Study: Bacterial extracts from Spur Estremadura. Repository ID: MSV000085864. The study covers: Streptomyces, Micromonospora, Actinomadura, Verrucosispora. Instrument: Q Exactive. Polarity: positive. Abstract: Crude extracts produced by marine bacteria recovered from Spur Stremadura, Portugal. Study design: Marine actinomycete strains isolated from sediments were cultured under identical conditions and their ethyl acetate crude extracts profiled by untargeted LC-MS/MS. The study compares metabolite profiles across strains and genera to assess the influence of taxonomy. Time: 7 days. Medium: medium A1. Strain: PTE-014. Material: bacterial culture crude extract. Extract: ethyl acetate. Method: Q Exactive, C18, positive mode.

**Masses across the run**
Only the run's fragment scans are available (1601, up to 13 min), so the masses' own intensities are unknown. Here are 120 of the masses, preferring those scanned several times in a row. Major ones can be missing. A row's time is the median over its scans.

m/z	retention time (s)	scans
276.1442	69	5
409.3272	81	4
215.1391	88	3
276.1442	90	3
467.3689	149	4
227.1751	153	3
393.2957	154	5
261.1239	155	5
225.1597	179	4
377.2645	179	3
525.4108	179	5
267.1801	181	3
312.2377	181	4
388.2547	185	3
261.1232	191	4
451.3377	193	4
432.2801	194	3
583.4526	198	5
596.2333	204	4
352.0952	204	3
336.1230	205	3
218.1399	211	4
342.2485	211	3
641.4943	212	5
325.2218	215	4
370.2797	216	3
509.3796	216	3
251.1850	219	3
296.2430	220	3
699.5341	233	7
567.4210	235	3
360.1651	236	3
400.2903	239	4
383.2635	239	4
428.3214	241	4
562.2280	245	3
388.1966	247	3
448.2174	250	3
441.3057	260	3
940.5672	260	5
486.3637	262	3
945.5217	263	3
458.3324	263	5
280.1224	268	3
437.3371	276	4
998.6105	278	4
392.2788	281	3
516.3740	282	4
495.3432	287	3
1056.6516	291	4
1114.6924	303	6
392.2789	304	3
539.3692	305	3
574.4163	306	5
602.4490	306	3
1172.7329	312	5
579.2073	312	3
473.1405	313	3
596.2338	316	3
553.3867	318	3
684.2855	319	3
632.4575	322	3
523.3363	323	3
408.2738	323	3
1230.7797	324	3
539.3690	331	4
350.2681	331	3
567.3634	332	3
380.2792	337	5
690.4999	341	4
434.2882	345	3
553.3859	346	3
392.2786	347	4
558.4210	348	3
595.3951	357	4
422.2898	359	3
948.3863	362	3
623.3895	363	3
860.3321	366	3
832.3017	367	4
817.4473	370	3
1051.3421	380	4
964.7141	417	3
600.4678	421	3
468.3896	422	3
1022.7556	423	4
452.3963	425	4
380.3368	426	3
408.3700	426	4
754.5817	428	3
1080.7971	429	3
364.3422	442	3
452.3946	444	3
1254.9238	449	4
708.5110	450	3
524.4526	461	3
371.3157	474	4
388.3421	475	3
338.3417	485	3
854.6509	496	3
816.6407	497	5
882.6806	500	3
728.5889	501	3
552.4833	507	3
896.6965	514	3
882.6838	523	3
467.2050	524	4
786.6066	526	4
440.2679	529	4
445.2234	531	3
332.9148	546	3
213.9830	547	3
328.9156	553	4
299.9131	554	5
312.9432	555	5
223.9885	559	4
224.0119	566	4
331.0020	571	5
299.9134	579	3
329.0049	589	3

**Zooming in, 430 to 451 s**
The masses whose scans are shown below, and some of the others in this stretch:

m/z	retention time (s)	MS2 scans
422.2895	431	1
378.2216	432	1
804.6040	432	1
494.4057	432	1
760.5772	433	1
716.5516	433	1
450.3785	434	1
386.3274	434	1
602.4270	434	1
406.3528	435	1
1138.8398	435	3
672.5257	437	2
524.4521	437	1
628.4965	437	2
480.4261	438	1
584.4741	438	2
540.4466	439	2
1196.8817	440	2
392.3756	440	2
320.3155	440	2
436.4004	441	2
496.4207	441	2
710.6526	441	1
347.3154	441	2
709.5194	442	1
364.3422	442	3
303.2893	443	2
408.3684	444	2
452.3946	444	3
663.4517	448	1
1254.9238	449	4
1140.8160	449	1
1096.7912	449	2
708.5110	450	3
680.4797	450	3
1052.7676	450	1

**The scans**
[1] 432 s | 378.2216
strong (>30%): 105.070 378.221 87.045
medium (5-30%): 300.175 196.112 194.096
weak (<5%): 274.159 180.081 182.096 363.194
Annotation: Ion C28H28N+, likely [M+H]+ of C28H27N; structure open. Estimated probability 0.98.
Annotated peaks: 378.221: C28H28N+ (precursor); 300.175: C22H22N+; 274.159: C20H20N+; 196.112: C14H14N+; 194.096: C14H12N+; 180.081: C13H10N+; 105.070: C8H9+
Chance of each structure for C28H27N [M+H]+: 0.30 4-(1-phenylethyl)-N-[4-(1-phenylethyl)phenyl]aniline, CC(c1ccccc1)c1ccc(Nc2ccc(C(C)c3ccccc3)cc2)cc1; 0.11 2-(1-phenylethyl)-N-[2-(1-phenylethyl)phenyl]aniline, CC(c1ccccc1)c1ccccc1Nc1ccccc1C(C)c1ccccc1; 0.06 3-(1-phenylethyl)-N-[3-(1-phenylethyl)phenyl]aniline, CC(c1ccccc1)c1cccc(Nc2cccc(C(C)c3ccccc3)c2)c1; 0.53 none of these

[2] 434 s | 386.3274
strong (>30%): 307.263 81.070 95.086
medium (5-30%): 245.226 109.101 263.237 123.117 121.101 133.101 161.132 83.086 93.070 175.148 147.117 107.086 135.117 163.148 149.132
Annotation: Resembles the [M+NH4]+ spectrum of MG 18:2 (m/z 372.3108); the precursor differs by +CH2. 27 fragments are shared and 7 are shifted. Likely C22H40O4, observed as [M+NH4]+. The scaffold is a hypothesis.
Annotated peaks: 175.148: C13H19+; 163.148: C12H19+; 161.132: C12H17+; 149.132: C11H17+; 147.117: C11H15+; 135.117: C10H15+; 133.101: C10H13+; 123.117: C9H15+; 121.101: C9H13+; 109.101: C8H13+; 107.086: C8H11+; 95.086: C7H11+; 93.070: C7H9+; 83.086: C6H11+; 81.070: C6H9+

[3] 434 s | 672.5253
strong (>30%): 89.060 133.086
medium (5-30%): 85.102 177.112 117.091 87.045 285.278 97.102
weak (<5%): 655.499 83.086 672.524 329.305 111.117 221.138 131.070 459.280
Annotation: Ion C34H74NO11+, likely [M+NH4]+ of C34H70O11; structure open. Estimated probability 0.98.
Annotated peaks: 672.524: C34H74NO11+ (precursor); 655.499: C34H71O11+; 285.278: C18H37O2+; 177.112: C8H17O4+; 133.086: C6H13O3+; 117.091: C6H13O2+; 97.102: C7H13+; 89.060: C4H9O2+; 87.045: C4H7O2+; 85.102: C6H13+
Chance of each structure for C34H70O11 [M+NH4]+: 0.50 CCCCCCCCCCCCCCOCCOCCOCCOCCOCCOCCOCCOCCOCCOCCO; 0.50 none of these

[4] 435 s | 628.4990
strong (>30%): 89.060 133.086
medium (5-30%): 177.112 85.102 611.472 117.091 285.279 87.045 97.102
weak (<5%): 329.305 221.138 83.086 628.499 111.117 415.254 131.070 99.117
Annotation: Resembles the [M+NH4]+ spectrum of Polidocanol (CCCCCCCCCCCCOCCOCCOCCOCCOCCOCCOCCOCCOCCO, m/z 600.4681); the precursor differs by +C2H4. 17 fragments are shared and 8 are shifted. That gives C32H66O10 ([M+NH4]+). Most simply C2H4 more (chain two carbons longer, or two methyls), position undetermined.
Annotated peaks: 628.499: C32H70NO10+ (precursor); 611.472: C32H67O10+; 415.254: C18H39O10+; 329.305: C20H41O3+; 285.279: C18H37O2+; 221.138: C10H21O5+; 177.112: C8H17O4+; 133.086: C6H13O3+; 131.070: C6H11O3+; 117.091: C6H13O2+; 111.117: C8H15+; 99.117: C7H15+; 97.102: C7H13+; 89.060: C4H9O2+; 87.045: C4H7O2+; 85.102: C6H13+; 83.086: C6H11+

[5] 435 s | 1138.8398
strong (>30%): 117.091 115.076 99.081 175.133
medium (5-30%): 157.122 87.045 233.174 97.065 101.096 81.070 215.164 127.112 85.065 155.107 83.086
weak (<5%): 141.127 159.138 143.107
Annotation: [M+NH4]+ of C57H116O20; best candidate, uncertain: CC(O)COC(C)COC(C)COC(C)COC(C)COC(C)COC(C)COC(C)COC(C)COC(C)COC(C)COC(C)COC(C)COC(C)COC(C)COC(C)COC(C)COC(C)COC(C)CO. Estimated probability 0.60.
Annotated peaks: 233.174: C12H25O4+; 215.164: C12H23O3+; 175.133: C9H19O3+; 159.138: C9H19O2+; 157.122: C9H17O2+; 155.107: C9H15O2+; 143.107: C8H15O2+; 141.127: C9H17O+; 127.112: C8H15O+; 117.091: C6H13O2+; 115.076: C6H11O2+; 101.096: C6H13O+; 99.081: C6H11O+; 97.065: C6H9O+; 87.045: C4H7O2+; 85.065: C5H9O+; 83.086: C6H11+; 81.070: C6H9+
Chance of each structure for C57H116O20 [M+NH4]+: 0.60 CC(O)COC(C)COC(C)COC(C)COC(C)COC(C)COC(C)COC(C)COC(C)COC(C)COC(C)COC(C)COC(C)COC(C)COC(C)COC(C)COC(C)COC(C)COC(C)CO; 0.40 none of these

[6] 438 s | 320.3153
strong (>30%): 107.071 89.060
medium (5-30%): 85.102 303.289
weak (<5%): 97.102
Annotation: Ion C18H42NO3+, likely [M+NH4]+ of C18H38O3; structure open. Estimated probability 0.94.
Annotated peaks: 303.289: C18H39O3+; 107.071: C4H11O3+; 85.102: C6H13+
Chance of each structure for C18H38O3 [M+NH4]+: 0.25 2-(2-tetradecoxyethoxy)ethanol, CCCCCCCCCCCCCCOCCOCCO; 0.04 CC(C)CCCCCCCCCCCOCCOCCO (in silico); 0.71 none of these

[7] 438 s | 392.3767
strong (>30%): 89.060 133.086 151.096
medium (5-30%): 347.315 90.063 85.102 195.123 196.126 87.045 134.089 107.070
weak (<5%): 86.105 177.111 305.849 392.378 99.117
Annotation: Ion C22H50NO4+, likely [M+NH4]+ of C22H46O4; structure open. Estimated probability 0.97.
Annotated peaks: 392.378: C22H50NO4+ (precursor); 347.315: C20H43O4+; 151.096: C6H15O4+; 107.070: C4H11O3+; 87.045: C4H7O2+; 85.102: C6H13+
Chance of each structure for C22H46O4 [M+NH4]+: 0.50 2-[2-(2-hexadecoxyethoxy)ethoxy]ethanol, CCCCCCCCCCCCCCCCOCCOCCOCCO; 0.50 none of these

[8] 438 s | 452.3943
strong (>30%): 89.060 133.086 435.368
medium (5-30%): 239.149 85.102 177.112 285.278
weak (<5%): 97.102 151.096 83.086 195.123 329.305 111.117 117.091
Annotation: [M+NH4]+ of C24H50O6; a weak lead is CCCCCCCCCCCCCCOCCOCCOCCOCCOCCO or something close to it. Estimated probability 0.54.
Annotated peaks: 435.368: C24H51O6+; 239.149: C10H23O6+; 151.096: C6H15O4+; 97.102: C7H13+; 85.102: C6H13+

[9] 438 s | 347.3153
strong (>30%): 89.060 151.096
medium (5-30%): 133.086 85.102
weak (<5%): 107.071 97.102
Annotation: Ion formula C20H43O4+; adduct and structure open. Estimated probability 1.00. Class: Organooxygen compounds.
Annotated peaks: 151.096: C6H15O4+; 107.071: C4H11O3+; 85.102: C6H13+

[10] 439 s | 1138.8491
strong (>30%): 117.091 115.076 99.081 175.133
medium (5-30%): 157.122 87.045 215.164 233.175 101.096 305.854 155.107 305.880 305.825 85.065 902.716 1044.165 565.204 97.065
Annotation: [M+NH4]+ of C57H116O20; best candidate, uncertain: CC(O)COC(C)COC(C)COC(C)COC(C)COC(C)COC(C)COC(C)COC(C)COC(C)COC(C)COC(C)COC(C)COC(C)COC(C)COC(C)COC(C)COC(C)COC(C)CO. A better scan would help confirm this. Estimated probability 0.56.
Annotated peaks: 233.175: C12H25O4+; 215.164: C12H23O3+; 175.133: C9H19O3+; 157.122: C9H17O2+; 155.107: C9H15O2+; 117.091: C6H13O2+; 115.076: C6H11O2+; 101.096: C6H13O+; 99.081: C6H11O+; 97.065: C6H9O+; 87.045: C4H7O2+; 85.065: C5H9O+
Chance of each structure for C57H116O20 [M+NH4]+: 0.56 CC(O)COC(C)COC(C)COC(C)COC(C)COC(C)COC(C)COC(C)COC(C)COC(C)COC(C)COC(C)COC(C)COC(C)COC(C)COC(C)COC(C)COC(C)COC(C)CO; 0.44 none of these

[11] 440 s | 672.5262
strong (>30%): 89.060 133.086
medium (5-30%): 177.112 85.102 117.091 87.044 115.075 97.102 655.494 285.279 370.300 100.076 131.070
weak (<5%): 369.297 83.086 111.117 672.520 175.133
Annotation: [M+NH4]+ of C34H70O11; a weak lead is CCCCCCCCCCCCCCOCCOCCOCCOCCOCCOCCOCCOCCOCCOCCO or something close to it. Estimated probability 0.62.
Annotated peaks: 672.520: C34H74NO11+ (precursor); 285.279: C18H37O2+; 177.112: C8H17O4+; 133.086: C6H13O3+; 131.070: C6H11O3+; 117.091: C6H13O2+; 115.075: C6H11O2+; 111.117: C8H15+; 97.102: C7H13+; 89.060: C4H9O2+; 87.044: C4H7O2+; 85.102: C6H13+; 83.086: C6H11+

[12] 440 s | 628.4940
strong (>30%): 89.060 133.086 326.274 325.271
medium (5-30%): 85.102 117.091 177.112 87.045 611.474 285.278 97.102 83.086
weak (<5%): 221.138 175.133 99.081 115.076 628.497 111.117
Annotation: [M+NH4]+ of C32H66O10; a weak lead is CCCCCCCCCCCCCCOCCOCCOCCOCCOCCOCCOCCOCCOCCO or something close to it. Estimated probability 0.51. Class: Organooxygen compounds.
Annotated peaks: 628.497: C32H70NO10+ (precursor); 611.474: C32H67O10+; 285.278: C18H37O2+; 177.112: C8H17O4+; 133.086: C6H13O3+; 117.091: C6H13O2+; 97.102: C7H13+; 89.060: C4H9O2+; 87.045: C4H7O2+; 85.102: C6H13+; 83.086: C6H11+
Chance of each structure for C32H66O10 [M+NH4]+: 0.41 CCCCCCCCCCCCCCOCCOCCOCCOCCOCCOCCOCCOCCOCCO; 0.59 none of these

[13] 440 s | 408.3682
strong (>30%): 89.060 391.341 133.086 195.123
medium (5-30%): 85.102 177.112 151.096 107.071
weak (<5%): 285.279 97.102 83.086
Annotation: [M+NH4]+ of C22H46O5; a weak lead is 2-[2-[2-(2-tetradecoxyethoxy)ethoxy]ethoxy]ethanol, CCCCCCCCCCCCCCOCCOCCOCCOCCO or something close to it. Estimated probability 0.69. Class: Organooxygen compounds.
Annotated peaks: 391.341: C22H47O5+; 195.123: C8H19O5+; 151.096: C6H15O4+; 107.071: C4H11O3+; 85.102: C6H13+

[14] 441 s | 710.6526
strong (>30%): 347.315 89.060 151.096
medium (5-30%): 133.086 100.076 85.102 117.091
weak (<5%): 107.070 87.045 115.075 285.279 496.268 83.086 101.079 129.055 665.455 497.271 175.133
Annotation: [2M+NH4]+ of C20H42O4; a weak lead is 2-[2-(2-tetradecoxyethoxy)ethoxy]ethanol, CCCCCCCCCCCCCCOCCOCCOCCO or something close to it. Estimated probability 0.54. Class: Organooxygen compounds. This ion alone may not settle the call.
Annotated peaks: 347.315: C20H43O4+; 151.096: C6H15O4+; 117.091: C6H13O2+; 107.070: C4H11O3+; 100.076: C5H10NO+; 87.045: C4H7O2+; 85.102: C6H13+

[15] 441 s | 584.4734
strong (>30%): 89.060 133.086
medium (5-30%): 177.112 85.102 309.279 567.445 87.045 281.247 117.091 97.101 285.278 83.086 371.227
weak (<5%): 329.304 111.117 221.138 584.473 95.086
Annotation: [M+NH4]+ of C30H62O9; a weak lead is CCCCCCCCCCCCCCOCCOCCOCCOCCOCCOCCOCCOCCO or something close to it. Estimated probability 0.65.
Annotated peaks: 584.473: C30H66NO9+ (precursor); 567.445: C30H63O9+; 371.227: C16H35O9+; 309.279: C20H37O2+; 285.278: C18H37O2+; 281.247: C18H33O2+; 177.112: C8H17O4+; 133.086: C6H13O3+; 117.091: C6H13O2+; 97.101: C7H13+; 89.060: C4H9O2+; 87.045: C4H7O2+; 85.102: C6H13+; 83.086: C6H11+

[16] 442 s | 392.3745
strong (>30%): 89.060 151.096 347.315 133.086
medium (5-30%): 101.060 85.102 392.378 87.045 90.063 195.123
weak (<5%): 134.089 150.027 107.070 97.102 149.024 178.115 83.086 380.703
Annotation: [M+NH4]+ of C22H46O4; a weak lead is 2-[2-(2-hexadecoxyethoxy)ethoxy]ethanol, CCCCCCCCCCCCCCCCOCCOCCOCCO or something close to it. Estimated probability 0.68. Class: Organooxygen compounds.
Annotated peaks: 392.378: C22H50NO4+ (precursor); 347.315: C20H43O4+; 151.096: C6H15O4+; 101.060: C5H9O2+; 87.045: C4H7O2+; 85.102: C6H13+

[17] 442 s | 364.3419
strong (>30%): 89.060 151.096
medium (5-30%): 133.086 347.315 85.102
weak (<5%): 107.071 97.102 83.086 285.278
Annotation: Appears at about the same time as scan 14, and the two masses fit one molecule, C20H42O4, as [2M+NH4]+ there and [M+NH4]+ here. [M+NH4]+ of C20H42O4; a weak lead is 2-[2-(2-tetradecoxyethoxy)ethoxy]ethanol, CCCCCCCCCCCCCCOCCOCCOCCO or something close to it. Estimated probability 0.61. Class: Organooxygen compounds.
Annotated peaks: 347.315: C20H43O4+; 151.096: C6H15O4+; 107.071: C4H11O3+; 85.102: C6H13+

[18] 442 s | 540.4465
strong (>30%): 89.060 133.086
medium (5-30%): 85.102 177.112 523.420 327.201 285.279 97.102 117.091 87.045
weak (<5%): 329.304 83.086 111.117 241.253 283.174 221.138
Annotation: [M+NH4]+ of C28H58O8; a weak lead is CCCCCCCCCCCCCCOCCOCCOCCOCCOCCOCCOCCO or something close to it. Estimated probability 0.53. Class: Organooxygen compounds.
Annotated peaks: 523.420: C28H59O8+; 327.201: C14H31O8+; 285.279: C18H37O2+; 117.091: C6H13O2+; 97.102: C7H13+; 87.045: C4H7O2+; 85.102: C6H13+; 83.086: C6H11+

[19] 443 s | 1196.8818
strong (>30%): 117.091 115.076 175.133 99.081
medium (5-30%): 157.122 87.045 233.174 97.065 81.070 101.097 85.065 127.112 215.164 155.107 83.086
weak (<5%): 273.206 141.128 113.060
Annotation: [M+NH4]+ of C60H122O21; best candidate, uncertain: CC(O)COC(C)COC(C)COC(C)COC(C)COC(C)COC(C)COC(C)COC(C)COC(C)COC(C)COC(C)COC(C)COC(C)COC(C)COC(C)COC(C)COC(C)COC(C)COC(C)CO. Estimated probability 0.64.
Annotated peaks: 233.174: C12H25O4+; 215.164: C12H23O3+; 175.133: C9H19O3+; 157.122: C9H17O2+; 155.107: C9H15O2+; 127.112: C8H15O+; 117.091: C6H13O2+; 115.076: C6H11O2+; 101.097: C6H13O+; 99.081: C6H11O+; 97.065: C6H9O+; 87.045: C4H7O2+; 85.065: C5H9O+; 83.086: C6H11+; 81.070: C6H9+
Chance of each structure for C60H122O21 [M+NH4]+: 0.64 CC(O)COC(C)COC(C)COC(C)COC(C)COC(C)COC(C)COC(C)COC(C)COC(C)COC(C)COC(C)COC(C)COC(C)COC(C)COC(C)COC(C)COC(C)COC(C)COC(C)CO; 0.36 none of these

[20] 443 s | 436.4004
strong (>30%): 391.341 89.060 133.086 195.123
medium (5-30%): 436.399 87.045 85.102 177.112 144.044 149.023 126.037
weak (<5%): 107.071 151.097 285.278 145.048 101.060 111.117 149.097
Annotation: [M+NH4]+ of C24H50O5; a weak lead is 2-[2-[2-(2-hexadecoxyethoxy)ethoxy]ethoxy]ethanol, CCCCCCCCCCCCCCCCOCCOCCOCCOCCO or something close to it. Estimated probability 0.59. Class: Organooxygen compounds.
Annotated peaks: 436.399: C24H54NO5+ (precursor); 391.341: C22H47O5+; 195.123: C8H19O5+; 151.097: C6H15O4+; 107.071: C4H11O3+; 101.060: C5H9O2+; 87.045: C4H7O2+; 85.102: C6H13+

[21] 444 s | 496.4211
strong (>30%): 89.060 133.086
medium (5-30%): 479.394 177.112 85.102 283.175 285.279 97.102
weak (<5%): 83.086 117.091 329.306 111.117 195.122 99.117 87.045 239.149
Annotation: [M+NH4]+ of C26H54O7; a weak lead is 3,6,9,12,15,18-Hexaoxadotriacontan-1-ol, CCCCCCCCCCCCCCOCCOCCOCCOCCOCCOCCO or something close to it. Estimated probability 0.59.
Annotated peaks: 479.394: C26H55O7+; 283.175: C12H27O7+; 97.102: C7H13+; 85.102: C6H13+; 83.086: C6H11+

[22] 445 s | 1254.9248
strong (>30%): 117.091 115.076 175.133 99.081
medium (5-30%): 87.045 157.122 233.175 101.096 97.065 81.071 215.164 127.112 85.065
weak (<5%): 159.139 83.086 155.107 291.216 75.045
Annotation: Likely CC(O)COC(C)COC(C)COC(C)COC(C)COC(C)COC(C)COC(C)COC(C)COC(C)COC(C)COC(C)COC(C)COC(C)COC(C)COC(C)COC(C)COC(C)COC(C)COC(C)COC(C)CO (C63H128O22, [M+NH4]+). Estimated probability 0.76.
Annotated peaks: 233.175: C12H25O4+; 215.164: C12H23O3+; 175.133: C9H19O3+; 159.139: C9H19O2+; 157.122: C9H17O2+; 127.112: C8H15O+; 117.091: C6H13O2+; 115.076: C6H11O2+; 101.096: C6H13O+; 99.081: C6H11O+; 97.065: C6H9O+; 87.045: C4H7O2+; 85.065: C5H9O+; 83.086: C6H11+; 81.071: C6H9+
Chance of each structure for C63H128O22 [M+NH4]+: 0.76 CC(O)COC(C)COC(C)COC(C)COC(C)COC(C)COC(C)COC(C)COC(C)COC(C)COC(C)COC(C)COC(C)COC(C)COC(C)COC(C)COC(C)COC(C)COC(C)COC(C)COC(C)CO; 0.24 none of these

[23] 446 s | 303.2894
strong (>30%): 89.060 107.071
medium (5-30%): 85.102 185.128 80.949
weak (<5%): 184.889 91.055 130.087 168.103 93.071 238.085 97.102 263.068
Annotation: Elutes with scan 6, and together they fit one molecule, C18H38O3, as [M+NH4]+ there and [M+H]+ here. [M+H]+ of C18H38O3; a weak lead is 2-(2-tetradecoxyethoxy)ethanol, CCCCCCCCCCCCCCOCCOCCO or something close to it. Estimated probability 0.51.
Annotated peaks: 107.071: C4H11O3+; 85.102: C6H13+

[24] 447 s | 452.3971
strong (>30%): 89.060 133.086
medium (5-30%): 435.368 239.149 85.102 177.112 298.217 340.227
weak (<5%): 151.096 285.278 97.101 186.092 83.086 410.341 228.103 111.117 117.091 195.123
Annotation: [M+NH4]+ of C24H50O6; a weak lead is CCCCCCCCCCCCCCOCCOCCOCCOCCOCCO or something close to it. Estimated probability 0.53.
Annotated peaks: 435.368: C24H51O6+; 239.149: C10H23O6+; 151.096: C6H15O4+; 85.102: C6H13+

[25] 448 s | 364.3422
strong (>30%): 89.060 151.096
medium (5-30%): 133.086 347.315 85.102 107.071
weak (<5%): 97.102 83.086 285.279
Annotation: Comes out with scan 14, and together they fit one molecule, C20H42O4, as [2M+NH4]+ there and [M+NH4]+ here. [M+NH4]+ of C20H42O4; a weak lead is 2-[2-(2-tetradecoxyethoxy)ethoxy]ethanol, CCCCCCCCCCCCCCOCCOCCOCCO or something close to it. Estimated probability 0.61.
Annotated peaks: 347.315: C20H43O4+; 151.096: C6H15O4+; 107.071: C4H11O3+; 85.102: C6H13+

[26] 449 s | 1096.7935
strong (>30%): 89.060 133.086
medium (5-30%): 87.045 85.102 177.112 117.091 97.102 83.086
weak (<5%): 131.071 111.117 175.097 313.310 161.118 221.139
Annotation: [M+NH4]+ of C54H110O20; a weak lead is CCCCCCCCCCCCCCCCOCCOCCOCCOCCOCCOCCOCCOCCOCCOCCOCCOCCOCCOCCOCCOCCOCCOCCOCCO or something close to it. Estimated probability 0.51.
Annotated peaks: 177.112: C8H17O4+; 133.086: C6H13O3+; 131.071: C6H11O3+; 117.091: C6H13O2+; 97.102: C7H13+; 89.060: C4H9O2+; 87.045: C4H7O2+; 85.102: C6H13+; 83.086: C6H11+
Chance of each structure for C54H110O20 [M+NH4]+: 0.36 CCCCCCCCCCCCCCCCOCCOCCOCCOCCOCCOCCOCCOCCOCCOCCOCCOCCOCCOCCOCCOCCOCCOCCOCCO; 0.64 none of these

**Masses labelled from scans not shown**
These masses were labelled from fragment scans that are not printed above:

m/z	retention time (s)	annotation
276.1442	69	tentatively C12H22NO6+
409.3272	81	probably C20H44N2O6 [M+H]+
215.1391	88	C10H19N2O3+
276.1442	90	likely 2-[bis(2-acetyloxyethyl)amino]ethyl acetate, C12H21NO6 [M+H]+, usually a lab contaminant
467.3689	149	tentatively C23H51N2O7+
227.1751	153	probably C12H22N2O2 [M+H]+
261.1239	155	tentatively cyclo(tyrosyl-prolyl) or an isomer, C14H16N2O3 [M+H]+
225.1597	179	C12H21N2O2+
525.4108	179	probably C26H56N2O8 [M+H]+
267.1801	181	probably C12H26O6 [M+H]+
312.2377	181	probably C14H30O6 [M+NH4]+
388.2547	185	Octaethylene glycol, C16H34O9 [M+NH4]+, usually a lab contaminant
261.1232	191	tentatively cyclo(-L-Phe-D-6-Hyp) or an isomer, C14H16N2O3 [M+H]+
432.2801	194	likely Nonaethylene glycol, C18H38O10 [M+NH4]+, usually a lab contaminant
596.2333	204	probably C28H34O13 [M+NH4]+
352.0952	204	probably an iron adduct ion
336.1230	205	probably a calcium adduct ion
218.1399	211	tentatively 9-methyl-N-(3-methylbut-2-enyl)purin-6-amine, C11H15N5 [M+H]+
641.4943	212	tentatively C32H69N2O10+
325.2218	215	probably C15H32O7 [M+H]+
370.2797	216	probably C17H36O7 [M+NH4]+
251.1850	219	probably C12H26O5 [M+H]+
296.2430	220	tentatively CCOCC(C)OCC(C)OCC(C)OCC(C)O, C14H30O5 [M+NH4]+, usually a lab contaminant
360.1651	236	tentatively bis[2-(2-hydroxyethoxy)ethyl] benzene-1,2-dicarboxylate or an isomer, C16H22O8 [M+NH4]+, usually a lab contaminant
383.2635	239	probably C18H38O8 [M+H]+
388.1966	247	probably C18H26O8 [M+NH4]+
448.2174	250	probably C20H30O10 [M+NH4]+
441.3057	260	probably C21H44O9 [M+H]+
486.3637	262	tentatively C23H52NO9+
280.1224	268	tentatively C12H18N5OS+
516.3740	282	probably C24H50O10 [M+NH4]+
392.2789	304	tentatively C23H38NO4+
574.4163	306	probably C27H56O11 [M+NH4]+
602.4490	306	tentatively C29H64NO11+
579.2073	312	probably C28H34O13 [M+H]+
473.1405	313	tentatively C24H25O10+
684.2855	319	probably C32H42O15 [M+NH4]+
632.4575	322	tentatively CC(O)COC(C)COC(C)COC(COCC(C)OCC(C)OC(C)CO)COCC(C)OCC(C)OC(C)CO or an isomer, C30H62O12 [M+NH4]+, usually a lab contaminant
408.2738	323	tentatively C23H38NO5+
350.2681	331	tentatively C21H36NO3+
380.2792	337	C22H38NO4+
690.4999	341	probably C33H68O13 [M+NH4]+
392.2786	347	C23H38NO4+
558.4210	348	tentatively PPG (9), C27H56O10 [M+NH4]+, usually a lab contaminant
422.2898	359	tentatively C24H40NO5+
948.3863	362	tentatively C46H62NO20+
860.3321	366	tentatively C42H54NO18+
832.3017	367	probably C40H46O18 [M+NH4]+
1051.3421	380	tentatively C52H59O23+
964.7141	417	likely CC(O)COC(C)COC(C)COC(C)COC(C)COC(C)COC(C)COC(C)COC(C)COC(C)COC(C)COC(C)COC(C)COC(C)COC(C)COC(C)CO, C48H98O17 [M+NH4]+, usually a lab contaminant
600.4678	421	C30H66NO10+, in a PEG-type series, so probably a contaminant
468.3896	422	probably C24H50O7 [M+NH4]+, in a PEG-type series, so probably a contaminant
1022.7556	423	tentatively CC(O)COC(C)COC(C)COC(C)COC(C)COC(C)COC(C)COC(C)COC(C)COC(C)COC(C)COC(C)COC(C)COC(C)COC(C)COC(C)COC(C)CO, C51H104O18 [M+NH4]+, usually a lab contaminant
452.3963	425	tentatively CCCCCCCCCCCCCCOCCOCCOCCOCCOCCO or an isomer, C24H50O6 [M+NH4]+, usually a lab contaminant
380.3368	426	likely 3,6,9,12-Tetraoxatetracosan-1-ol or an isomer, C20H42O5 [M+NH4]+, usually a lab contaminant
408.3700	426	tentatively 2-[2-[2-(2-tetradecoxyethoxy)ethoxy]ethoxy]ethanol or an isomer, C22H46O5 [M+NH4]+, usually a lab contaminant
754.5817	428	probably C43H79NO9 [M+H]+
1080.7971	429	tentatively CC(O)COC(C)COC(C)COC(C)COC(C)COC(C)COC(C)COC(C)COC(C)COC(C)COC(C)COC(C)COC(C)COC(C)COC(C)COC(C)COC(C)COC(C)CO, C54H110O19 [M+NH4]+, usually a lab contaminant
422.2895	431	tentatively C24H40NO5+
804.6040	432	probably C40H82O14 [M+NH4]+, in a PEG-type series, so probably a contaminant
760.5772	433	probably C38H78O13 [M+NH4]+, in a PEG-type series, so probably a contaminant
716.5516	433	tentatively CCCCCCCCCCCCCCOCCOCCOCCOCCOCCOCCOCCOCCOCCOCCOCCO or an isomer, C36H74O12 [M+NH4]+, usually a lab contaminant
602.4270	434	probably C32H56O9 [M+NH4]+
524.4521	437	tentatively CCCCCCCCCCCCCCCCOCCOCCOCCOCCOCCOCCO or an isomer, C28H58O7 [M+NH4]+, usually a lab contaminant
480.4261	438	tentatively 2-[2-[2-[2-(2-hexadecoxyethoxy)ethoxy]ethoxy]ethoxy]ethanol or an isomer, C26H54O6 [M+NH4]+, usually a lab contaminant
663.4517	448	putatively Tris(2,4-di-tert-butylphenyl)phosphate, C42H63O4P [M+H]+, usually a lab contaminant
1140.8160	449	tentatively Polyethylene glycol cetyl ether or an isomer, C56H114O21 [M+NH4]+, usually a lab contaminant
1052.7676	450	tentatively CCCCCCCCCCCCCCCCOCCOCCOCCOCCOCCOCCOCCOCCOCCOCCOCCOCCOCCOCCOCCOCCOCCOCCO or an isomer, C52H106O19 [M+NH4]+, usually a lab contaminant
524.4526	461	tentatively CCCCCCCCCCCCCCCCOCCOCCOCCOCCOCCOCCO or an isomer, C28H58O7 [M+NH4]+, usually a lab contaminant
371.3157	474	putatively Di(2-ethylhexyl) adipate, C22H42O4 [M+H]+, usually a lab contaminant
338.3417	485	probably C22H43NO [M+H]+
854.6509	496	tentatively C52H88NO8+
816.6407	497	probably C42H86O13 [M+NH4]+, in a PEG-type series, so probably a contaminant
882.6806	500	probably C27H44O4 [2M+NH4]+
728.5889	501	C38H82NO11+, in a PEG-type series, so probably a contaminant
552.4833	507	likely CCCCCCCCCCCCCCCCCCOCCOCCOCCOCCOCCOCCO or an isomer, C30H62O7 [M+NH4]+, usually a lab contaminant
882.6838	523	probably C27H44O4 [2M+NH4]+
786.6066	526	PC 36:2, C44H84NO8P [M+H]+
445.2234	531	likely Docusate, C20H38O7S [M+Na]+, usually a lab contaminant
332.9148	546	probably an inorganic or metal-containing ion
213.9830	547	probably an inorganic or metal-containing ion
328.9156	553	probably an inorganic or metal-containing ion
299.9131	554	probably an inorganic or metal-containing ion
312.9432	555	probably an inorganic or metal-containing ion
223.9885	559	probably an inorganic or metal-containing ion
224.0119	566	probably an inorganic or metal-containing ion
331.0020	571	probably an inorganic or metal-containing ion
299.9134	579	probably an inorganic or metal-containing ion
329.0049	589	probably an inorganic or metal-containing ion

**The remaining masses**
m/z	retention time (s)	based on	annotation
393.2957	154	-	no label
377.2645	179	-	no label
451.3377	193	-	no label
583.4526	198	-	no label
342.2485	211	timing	probably [M+NH4]+ of the molecule that gives 325.2218 (C15H32O7)
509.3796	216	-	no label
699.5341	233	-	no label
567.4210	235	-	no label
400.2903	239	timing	probably [M+NH4]+ of the molecule that gives 383.2635 (C18H38O8)
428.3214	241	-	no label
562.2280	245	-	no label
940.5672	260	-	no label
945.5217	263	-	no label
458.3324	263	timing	probably [M+NH4]+ of the molecule that gives 441.3057 (C21H44O9)
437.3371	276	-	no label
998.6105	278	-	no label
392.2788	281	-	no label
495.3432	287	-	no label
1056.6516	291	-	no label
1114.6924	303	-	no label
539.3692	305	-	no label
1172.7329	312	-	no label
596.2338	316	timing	probably [M+NH4]+ of the molecule that gives 579.2073 (C28H34O13)
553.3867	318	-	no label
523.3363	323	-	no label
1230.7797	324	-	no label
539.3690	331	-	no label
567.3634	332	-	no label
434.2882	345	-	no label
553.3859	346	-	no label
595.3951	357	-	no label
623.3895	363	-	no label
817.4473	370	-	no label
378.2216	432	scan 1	probably C28H27N [M+H]+
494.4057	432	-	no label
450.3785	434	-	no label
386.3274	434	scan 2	probably C22H40O4 [M+NH4]+
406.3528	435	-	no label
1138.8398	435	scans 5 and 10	tentatively CC(O)COC(C)COC(C)COC(C)COC(C)COC(C)COC(C)COC(C)COC(C)COC(C)COC(C)COC(C)COC(C)COC(C)COC(C)COC(C)COC(C)COC(C)COC(C)CO, C57H116O20 [M+NH4]+, usually a lab contaminant
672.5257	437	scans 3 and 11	tentatively CCCCCCCCCCCCCCOCCOCCOCCOCCOCCOCCOCCOCCOCCOCCO or an isomer, C34H70O11 [M+NH4]+, usually a lab contaminant
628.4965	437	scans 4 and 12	tentatively CCCCCCCCCCCCCCOCCOCCOCCOCCOCCOCCOCCOCCOCCO or an isomer, C32H66O10 [M+NH4]+, usually a lab contaminant
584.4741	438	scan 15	tentatively CCCCCCCCCCCCCCOCCOCCOCCOCCOCCOCCOCCOCCO or an isomer, C30H62O9 [M+NH4]+, usually a lab contaminant
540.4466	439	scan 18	tentatively CCCCCCCCCCCCCCOCCOCCOCCOCCOCCOCCOCCO or an isomer, C28H58O8 [M+NH4]+, usually a lab contaminant
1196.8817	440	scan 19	tentatively CC(O)COC(C)COC(C)COC(C)COC(C)COC(C)COC(C)COC(C)COC(C)COC(C)COC(C)COC(C)COC(C)COC(C)COC(C)COC(C)COC(C)COC(C)COC(C)COC(C)CO, C60H122O21 [M+NH4]+, usually a lab contaminant
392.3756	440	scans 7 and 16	tentatively 2-[2-(2-hexadecoxyethoxy)ethoxy]ethanol or an isomer, C22H46O4 [M+NH4]+, usually a lab contaminant
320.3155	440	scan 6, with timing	probably [M+NH4]+ of the molecule that gives 303.2893 (tentatively 2-(2-tetradecoxyethoxy)ethanol or an isomer), usually a lab contaminant
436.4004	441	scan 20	tentatively 2-[2-[2-(2-hexadecoxyethoxy)ethoxy]ethoxy]ethanol or an isomer, C24H50O5 [M+NH4]+, usually a lab contaminant
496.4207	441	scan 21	tentatively 3,6,9,12,15,18-Hexaoxadotriacontan-1-ol or an isomer, C26H54O7 [M+NH4]+, usually a lab contaminant
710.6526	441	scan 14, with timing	probably [2M+NH4]+ of the molecule that gives 364.3422 (tentatively 2-[2-(2-tetradecoxyethoxy)ethoxy]ethanol or an isomer), usually a lab contaminant
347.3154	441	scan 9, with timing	probably [M+H]+ of the molecule that gives 364.3422 (tentatively 2-[2-(2-tetradecoxyethoxy)ethoxy]ethanol or an isomer), usually a lab contaminant
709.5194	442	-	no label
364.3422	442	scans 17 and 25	tentatively 2-[2-(2-tetradecoxyethoxy)ethoxy]ethanol or an isomer, C20H42O4 [M+NH4]+, usually a lab contaminant
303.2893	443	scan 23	tentatively 2-(2-tetradecoxyethoxy)ethanol or an isomer, C18H38O3 [M+H]+, usually a lab contaminant
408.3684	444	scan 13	tentatively 2-[2-[2-(2-tetradecoxyethoxy)ethoxy]ethoxy]ethanol or an isomer, C22H46O5 [M+NH4]+, usually a lab contaminant
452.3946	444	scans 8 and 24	tentatively CCCCCCCCCCCCCCOCCOCCOCCOCCOCCO or an isomer, C24H50O6 [M+NH4]+, usually a lab contaminant
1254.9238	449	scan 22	likely CC(O)COC(C)COC(C)COC(C)COC(C)COC(C)COC(C)COC(C)COC(C)COC(C)COC(C)COC(C)COC(C)COC(C)COC(C)COC(C)COC(C)COC(C)COC(C)COC(C)COC(C)CO, C63H128O22 [M+NH4]+, usually a lab contaminant
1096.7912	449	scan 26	tentatively CCCCCCCCCCCCCCCCOCCOCCOCCOCCOCCOCCOCCOCCOCCOCCOCCOCCOCCOCCOCCOCCOCCOCCOCCO or an isomer, C54H110O20 [M+NH4]+, usually a lab contaminant
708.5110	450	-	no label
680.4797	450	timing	probably [M+NH4]+ of the molecule that gives 663.4517 (putatively Tris(2,4-di-tert-butylphenyl)phosphate), usually a lab contaminant
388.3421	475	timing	probably [M+NH4]+ of the molecule that gives 371.3157 (putatively Di(2-ethylhexyl) adipate), usually a lab contaminant
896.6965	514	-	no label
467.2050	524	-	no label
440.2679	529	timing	probably [M+NH4]+ of the molecule that gives 445.2234 (likely Docusate), usually a lab contaminant

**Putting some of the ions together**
- At 215 s, 2 masses probably come from one molecule, C15H32O7: 325.2218 [M+H]+ and 342.2485 [M+NH4]+.
- At 239 s, 2 masses probably come from one molecule, C18H38O8: 383.2635 [M+H]+ and 400.2903 [M+NH4]+.
- At 260 s, 2 masses probably come from one molecule, C21H44O9: 441.3057 [M+H]+ and 458.3324 [M+NH4]+.
- At 312 s, 2 masses probably come from one molecule, C28H34O13: 579.2073 [M+H]+ and 596.2338 [M+NH4]+.
- At 442 s, 3 masses probably come from one molecule, tentatively 2-[2-(2-tetradecoxyethoxy)ethoxy]ethanol or an isomer (C20H42O4), usually a lab contaminant: 364.3422 [M+NH4]+, 347.3154 [M+H]+ and 710.6526 [2M+NH4]+.
- At 443 s, 2 masses probably come from one molecule, tentatively 2-(2-tetradecoxyethoxy)ethanol or an isomer (C18H38O3), usually a lab contaminant: 303.2893 [M+H]+ and 320.3155 [M+NH4]+.
- At 448 s, 2 masses probably come from one molecule, putatively Tris(2,4-di-tert-butylphenyl)phosphate (C42H63O4P), usually a lab contaminant: 663.4517 [M+H]+ and 680.4797 [M+NH4]+.
- At 474 s, 2 masses probably come from one molecule, putatively Di(2-ethylhexyl) adipate (C22H42O4), usually a lab contaminant: 371.3157 [M+H]+ and 388.3421 [M+NH4]+.
- At 531 s, 2 masses probably come from one molecule, likely Docusate (C20H38O7S), usually a lab contaminant: 445.2234 [M+Na]+ and 440.2679 [M+NH4]+.